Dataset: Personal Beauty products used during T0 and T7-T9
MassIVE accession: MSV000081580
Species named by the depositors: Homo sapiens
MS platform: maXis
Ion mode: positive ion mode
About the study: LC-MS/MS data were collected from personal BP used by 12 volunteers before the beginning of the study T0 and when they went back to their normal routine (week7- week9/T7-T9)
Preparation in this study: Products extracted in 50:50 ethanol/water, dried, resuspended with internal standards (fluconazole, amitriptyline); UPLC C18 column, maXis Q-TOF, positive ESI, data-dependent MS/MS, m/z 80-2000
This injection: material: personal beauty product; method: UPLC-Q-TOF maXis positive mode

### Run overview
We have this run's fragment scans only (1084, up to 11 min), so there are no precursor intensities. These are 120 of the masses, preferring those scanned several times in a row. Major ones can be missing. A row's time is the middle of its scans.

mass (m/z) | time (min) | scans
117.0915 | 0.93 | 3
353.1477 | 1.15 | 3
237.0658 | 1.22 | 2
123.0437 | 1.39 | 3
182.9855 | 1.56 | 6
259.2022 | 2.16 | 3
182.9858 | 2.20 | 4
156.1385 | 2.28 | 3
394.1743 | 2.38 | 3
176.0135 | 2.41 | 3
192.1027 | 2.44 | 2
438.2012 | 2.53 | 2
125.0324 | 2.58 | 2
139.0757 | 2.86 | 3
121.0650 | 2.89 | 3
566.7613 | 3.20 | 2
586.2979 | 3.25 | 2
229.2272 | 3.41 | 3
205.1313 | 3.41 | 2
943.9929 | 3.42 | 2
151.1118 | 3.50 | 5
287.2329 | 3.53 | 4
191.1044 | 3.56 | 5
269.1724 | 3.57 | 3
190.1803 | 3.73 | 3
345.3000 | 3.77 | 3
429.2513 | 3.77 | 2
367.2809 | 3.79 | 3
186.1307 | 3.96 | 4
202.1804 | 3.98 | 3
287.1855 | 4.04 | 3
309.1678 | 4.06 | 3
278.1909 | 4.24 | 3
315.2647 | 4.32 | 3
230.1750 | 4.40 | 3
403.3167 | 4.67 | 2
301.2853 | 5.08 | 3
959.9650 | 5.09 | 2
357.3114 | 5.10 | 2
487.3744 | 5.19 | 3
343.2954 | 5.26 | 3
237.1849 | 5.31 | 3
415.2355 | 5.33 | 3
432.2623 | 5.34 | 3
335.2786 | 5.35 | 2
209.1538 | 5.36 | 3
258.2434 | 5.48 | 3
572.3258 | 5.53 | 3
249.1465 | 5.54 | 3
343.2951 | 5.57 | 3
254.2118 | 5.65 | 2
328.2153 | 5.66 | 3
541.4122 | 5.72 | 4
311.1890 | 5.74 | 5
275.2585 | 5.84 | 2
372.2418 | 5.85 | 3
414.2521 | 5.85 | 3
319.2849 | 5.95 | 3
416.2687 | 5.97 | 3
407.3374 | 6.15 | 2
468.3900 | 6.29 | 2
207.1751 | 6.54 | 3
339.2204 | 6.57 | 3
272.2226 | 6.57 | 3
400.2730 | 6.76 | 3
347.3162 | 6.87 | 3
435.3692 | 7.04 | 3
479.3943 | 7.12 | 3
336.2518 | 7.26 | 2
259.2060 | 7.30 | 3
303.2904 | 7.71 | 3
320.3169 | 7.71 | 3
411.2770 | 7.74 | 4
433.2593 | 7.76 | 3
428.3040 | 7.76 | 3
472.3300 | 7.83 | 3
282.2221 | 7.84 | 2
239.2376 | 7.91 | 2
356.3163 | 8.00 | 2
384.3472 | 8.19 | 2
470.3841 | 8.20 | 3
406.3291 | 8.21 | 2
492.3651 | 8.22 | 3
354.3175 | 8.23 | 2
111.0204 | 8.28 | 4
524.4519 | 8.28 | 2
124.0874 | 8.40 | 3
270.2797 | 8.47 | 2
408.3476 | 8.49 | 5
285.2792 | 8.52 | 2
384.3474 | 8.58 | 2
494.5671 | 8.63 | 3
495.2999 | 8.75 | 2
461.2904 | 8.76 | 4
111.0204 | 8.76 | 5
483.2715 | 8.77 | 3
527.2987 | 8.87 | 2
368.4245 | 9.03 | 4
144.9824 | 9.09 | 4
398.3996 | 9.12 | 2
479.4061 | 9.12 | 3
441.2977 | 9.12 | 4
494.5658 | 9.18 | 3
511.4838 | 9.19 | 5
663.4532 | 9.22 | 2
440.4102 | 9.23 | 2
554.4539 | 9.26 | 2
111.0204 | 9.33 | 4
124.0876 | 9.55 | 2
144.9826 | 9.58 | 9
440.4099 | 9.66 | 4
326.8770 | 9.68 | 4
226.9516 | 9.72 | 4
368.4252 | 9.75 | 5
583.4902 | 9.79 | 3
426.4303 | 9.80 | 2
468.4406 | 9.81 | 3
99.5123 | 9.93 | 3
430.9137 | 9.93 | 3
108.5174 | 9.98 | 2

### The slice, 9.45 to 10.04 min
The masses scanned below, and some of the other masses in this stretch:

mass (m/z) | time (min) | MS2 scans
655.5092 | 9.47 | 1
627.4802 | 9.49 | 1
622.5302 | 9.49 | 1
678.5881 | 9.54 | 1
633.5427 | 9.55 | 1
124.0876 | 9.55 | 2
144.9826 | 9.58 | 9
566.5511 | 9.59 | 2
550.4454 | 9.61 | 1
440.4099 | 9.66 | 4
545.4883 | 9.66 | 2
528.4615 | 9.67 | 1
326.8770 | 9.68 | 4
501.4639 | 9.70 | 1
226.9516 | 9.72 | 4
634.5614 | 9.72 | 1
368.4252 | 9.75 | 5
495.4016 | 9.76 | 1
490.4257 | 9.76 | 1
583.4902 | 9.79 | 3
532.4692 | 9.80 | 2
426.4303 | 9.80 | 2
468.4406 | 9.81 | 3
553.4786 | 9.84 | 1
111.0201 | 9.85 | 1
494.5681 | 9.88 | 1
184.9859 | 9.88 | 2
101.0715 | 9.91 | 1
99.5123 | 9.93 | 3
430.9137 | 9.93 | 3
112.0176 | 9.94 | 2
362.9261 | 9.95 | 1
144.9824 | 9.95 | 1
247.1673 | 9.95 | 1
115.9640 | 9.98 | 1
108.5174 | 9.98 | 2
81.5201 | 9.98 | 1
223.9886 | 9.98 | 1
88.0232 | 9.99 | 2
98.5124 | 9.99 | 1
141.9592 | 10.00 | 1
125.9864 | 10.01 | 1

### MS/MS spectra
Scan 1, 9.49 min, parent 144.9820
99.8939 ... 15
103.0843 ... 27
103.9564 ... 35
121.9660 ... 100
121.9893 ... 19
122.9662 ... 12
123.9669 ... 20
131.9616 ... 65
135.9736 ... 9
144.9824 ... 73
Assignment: Reads as inorganic or metal-containing ion.

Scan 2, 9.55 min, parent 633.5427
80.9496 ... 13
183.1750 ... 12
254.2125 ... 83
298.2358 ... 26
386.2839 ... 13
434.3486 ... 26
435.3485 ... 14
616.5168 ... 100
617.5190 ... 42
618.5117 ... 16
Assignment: Losses from the precursor: NH3 to 616.5168. Tentative formulas, best first: C35H73N2O7+ 0.61. Top candidate: [M+NH4]+ of C35H69NO7. Assuming C35H73N2O7+: assigned product ions: 616.5168 C35H70NO7+, 434.3486 C23H48NO6+, 298.2358 C17H32NO3+, 254.2125 C15H28NO2+, 183.1750 C12H23O+. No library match.

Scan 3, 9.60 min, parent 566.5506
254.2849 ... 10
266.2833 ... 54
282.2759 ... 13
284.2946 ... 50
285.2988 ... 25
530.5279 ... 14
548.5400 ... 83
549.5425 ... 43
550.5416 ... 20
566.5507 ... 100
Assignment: Tentatively the lipid Cer 36:1;O2 (C36H71NO3, [M+H]+).
Peak formulas, by exact mass:
  566.5507 = C36H72NO3+ (precursor)
  548.5400 = C36H70NO2+
  530.5279 = C36H68NO+
  284.2946 = C18H38NO+
  266.2833 = C18H36N+
  254.2849 = C17H36N+

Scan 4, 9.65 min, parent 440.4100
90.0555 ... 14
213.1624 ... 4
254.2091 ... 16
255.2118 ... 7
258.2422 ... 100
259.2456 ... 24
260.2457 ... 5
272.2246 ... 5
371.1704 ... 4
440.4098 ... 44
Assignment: Tentative composition C27H54NO3+. A better scan would help confirm this.
Peak formulas, by exact mass:
  440.4098 = C27H54NO3+ (precursor)
  258.2422 = C15H32NO2+
  254.2091 = C15H28NO2+
  213.1624 = C16H21+
  90.0555 = C3H8NO2+

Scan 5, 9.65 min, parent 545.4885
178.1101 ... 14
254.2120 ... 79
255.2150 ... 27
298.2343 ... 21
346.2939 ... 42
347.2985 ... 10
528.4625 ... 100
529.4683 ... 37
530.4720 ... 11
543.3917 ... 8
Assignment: Losses from the precursor: NH3 to 528.4625. Tentative formulas, best first: C31H65N2O5+ 0.74. Top candidate: [M+NH4]+ of C31H61NO5. Assuming C31H65N2O5+: assigned product ions: 528.4625 C31H62NO5+, 346.2939 C19H40NO4+, 254.2120 C15H28NO2+. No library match.

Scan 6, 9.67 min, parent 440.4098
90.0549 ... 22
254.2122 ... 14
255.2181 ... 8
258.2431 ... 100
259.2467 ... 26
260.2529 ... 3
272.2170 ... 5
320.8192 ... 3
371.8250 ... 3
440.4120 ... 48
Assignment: Tentative composition C27H54NO3+. A better scan would help confirm this.
Peak formulas, by exact mass:
  440.4120 = C27H54NO3+ (precursor)
  258.2431 = C15H32NO2+
  254.2122 = C15H28NO2+
  90.0549 = C3H8NO2+

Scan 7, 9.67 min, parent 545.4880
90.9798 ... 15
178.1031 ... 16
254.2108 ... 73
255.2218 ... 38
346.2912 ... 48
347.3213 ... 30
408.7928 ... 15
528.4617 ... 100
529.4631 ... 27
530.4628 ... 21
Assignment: Losses from the precursor: NH3 to 528.4617. No confident formula. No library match.

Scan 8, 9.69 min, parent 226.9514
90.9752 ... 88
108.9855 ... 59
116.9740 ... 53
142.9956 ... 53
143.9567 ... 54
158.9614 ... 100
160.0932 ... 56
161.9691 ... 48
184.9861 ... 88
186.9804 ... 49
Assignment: Reads as salt cluster ion. A better scan would help confirm this.

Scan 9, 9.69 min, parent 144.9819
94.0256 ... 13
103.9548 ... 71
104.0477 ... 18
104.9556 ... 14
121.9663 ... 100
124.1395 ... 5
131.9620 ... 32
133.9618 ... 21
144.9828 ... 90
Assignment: Reads as inorganic or metal-containing ion.

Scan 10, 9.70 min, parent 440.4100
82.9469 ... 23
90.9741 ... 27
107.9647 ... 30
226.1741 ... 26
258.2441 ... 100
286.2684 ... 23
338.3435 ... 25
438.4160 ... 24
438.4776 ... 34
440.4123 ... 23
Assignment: Tentative composition C27H54NO3+. Some main peaks are unassigned, so the spectrum may be mixed.

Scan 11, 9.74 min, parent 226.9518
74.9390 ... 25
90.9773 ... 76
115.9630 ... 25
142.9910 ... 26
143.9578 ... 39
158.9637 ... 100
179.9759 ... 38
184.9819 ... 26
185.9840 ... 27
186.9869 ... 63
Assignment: Reads as salt cluster ion. A better scan would help confirm this.

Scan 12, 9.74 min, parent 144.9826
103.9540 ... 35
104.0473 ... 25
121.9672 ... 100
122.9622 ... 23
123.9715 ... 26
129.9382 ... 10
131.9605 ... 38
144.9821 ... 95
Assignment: Reads as iron adduct ion (FeC3H7NO2+).

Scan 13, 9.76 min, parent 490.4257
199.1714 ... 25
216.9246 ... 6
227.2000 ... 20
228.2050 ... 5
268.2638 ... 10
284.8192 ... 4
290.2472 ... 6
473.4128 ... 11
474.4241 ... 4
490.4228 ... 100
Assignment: Tentative composition C29H57NNaO3+. Another ion of the same compound would help confirm this.

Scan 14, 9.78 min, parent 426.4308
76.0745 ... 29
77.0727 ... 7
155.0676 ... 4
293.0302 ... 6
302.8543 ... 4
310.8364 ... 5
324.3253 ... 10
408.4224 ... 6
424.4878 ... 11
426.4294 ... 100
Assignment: Tentative composition C27H56NO2+.

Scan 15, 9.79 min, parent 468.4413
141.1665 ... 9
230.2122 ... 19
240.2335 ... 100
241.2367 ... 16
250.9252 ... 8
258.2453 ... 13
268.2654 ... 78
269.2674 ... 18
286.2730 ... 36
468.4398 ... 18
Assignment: Tentative composition C29H58NO3+.
Peak formulas, by exact mass:
  468.4398 = C29H58NO3+ (precursor)
  286.2730 = C17H36NO2+
  268.2654 = C17H34NO+
  240.2335 = C15H30NO+
  230.2122 = C13H28NO2+

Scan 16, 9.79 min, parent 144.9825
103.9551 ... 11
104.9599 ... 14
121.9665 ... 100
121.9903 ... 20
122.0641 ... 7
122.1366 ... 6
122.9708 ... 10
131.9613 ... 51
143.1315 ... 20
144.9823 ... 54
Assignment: Reads as iron adduct ion (FeC3H7NO2+). A better scan would help confirm this.

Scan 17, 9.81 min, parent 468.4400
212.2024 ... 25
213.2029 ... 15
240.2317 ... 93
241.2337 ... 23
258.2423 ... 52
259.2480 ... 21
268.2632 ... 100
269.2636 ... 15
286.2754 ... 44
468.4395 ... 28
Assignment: Tentative composition C29H58NO3+.
Peak formulas, by exact mass:
  468.4395 = C29H58NO3+ (precursor)
  286.2754 = C17H36NO2+
  268.2632 = C17H34NO+
  258.2423 = C15H32NO2+
  240.2317 = C15H30NO+
  212.2024 = C13H26NO+

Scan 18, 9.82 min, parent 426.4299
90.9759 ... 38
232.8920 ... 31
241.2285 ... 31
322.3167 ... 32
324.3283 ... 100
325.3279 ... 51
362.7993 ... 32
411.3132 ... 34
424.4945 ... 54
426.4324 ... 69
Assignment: Tentative composition C27H56NO2+. A better scan would help confirm this. Some main peaks are unassigned, so the spectrum may be mixed.

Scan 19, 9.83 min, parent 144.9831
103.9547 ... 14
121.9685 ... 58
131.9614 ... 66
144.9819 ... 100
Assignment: Reads as inorganic or metal-containing ion.

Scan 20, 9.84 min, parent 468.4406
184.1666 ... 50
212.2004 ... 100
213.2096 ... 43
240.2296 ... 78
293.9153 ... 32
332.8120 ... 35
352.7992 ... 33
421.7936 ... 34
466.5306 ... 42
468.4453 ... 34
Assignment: Tentative composition C29H58NO3+. Some main peaks are unassigned, so the spectrum may be mixed.

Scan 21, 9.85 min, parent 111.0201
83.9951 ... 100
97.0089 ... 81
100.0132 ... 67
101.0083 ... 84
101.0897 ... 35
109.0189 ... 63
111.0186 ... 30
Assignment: Tentative composition C2H8O3P+. A better scan would help confirm this. Some main peaks are unassigned, so the spectrum may be mixed.

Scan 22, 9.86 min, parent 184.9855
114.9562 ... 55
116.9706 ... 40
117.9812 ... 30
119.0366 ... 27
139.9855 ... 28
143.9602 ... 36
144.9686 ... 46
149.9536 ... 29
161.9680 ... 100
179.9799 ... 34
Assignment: Reads as inorganic or metal-containing ion. A better scan would help confirm this.

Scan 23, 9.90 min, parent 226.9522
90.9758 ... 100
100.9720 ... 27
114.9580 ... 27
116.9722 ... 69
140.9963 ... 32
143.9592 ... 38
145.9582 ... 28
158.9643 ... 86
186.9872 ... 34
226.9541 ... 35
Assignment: Reads as salt cluster ion. A better scan would help confirm this.

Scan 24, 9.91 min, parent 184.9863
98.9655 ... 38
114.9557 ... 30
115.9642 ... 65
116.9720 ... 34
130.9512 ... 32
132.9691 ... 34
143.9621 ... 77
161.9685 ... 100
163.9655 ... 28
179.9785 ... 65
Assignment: Reads as inorganic or metal-containing ion. A better scan would help confirm this.

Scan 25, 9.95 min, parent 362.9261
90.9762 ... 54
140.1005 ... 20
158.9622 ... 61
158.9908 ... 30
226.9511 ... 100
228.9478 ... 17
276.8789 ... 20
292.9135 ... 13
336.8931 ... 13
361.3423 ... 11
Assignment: Reads as salt cluster ion.

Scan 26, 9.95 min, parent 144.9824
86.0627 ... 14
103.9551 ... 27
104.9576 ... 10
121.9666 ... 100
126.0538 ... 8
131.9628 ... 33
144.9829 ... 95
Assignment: Reads as iron adduct ion (FeC3H7NO2+).

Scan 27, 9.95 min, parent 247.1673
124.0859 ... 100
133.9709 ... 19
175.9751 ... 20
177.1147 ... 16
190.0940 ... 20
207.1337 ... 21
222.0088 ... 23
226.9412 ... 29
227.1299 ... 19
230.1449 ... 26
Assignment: Tentative composition C12H19N6+. A better scan would help confirm this.

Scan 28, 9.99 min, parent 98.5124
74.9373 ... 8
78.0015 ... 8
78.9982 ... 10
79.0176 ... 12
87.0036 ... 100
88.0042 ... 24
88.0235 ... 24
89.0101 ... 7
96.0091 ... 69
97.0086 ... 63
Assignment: No confident formula. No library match.

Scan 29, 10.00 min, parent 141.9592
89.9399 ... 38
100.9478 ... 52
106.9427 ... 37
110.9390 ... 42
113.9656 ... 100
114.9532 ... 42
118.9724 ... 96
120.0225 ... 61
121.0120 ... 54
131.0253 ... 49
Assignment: Reads as inorganic or metal-containing ion. A better scan would help confirm this.

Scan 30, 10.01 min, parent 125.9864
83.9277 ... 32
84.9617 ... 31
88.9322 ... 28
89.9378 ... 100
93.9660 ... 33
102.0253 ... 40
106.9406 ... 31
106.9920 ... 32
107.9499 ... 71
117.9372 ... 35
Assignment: Reads as calcium adduct ion (CaC3H4NO2+). A better scan would help confirm this.

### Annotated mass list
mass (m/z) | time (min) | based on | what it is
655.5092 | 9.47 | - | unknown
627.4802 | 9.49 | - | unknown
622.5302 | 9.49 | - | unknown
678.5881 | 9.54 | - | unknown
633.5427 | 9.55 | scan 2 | unknown
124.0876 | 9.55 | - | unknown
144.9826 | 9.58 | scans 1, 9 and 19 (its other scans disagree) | probably an inorganic or metal-containing ion
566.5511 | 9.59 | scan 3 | tentatively Cer 36:1;O2, C36H71NO3 [M+H]+
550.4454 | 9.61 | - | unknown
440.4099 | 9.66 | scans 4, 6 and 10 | tentatively C27H54NO3+
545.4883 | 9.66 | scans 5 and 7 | unknown
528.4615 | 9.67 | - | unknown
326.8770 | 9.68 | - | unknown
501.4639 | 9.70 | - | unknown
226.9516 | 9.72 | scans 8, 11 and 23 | probably a salt cluster ion
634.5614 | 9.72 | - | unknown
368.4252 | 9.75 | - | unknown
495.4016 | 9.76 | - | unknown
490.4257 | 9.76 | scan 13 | tentatively C29H57NNaO3+
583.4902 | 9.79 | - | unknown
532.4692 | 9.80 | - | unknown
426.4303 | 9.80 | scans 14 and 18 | tentatively C27H56NO2+
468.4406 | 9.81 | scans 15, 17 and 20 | tentatively C29H58NO3+
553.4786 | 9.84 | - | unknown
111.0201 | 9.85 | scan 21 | tentatively C2H8O3P+ (the spectrum may be mixed)
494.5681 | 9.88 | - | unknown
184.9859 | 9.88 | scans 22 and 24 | probably an inorganic or metal-containing ion
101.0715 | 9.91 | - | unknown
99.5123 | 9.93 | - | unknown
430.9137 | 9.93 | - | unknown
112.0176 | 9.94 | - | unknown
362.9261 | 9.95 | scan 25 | probably a salt cluster ion
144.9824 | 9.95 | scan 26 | probably an iron adduct ion
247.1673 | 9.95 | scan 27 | tentatively C12H19N6+
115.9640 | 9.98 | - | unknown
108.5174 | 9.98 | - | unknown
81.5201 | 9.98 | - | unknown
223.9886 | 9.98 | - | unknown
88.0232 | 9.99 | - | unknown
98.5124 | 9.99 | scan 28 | unknown
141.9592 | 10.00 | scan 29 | probably an inorganic or metal-containing ion
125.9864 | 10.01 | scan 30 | probably a calcium adduct ion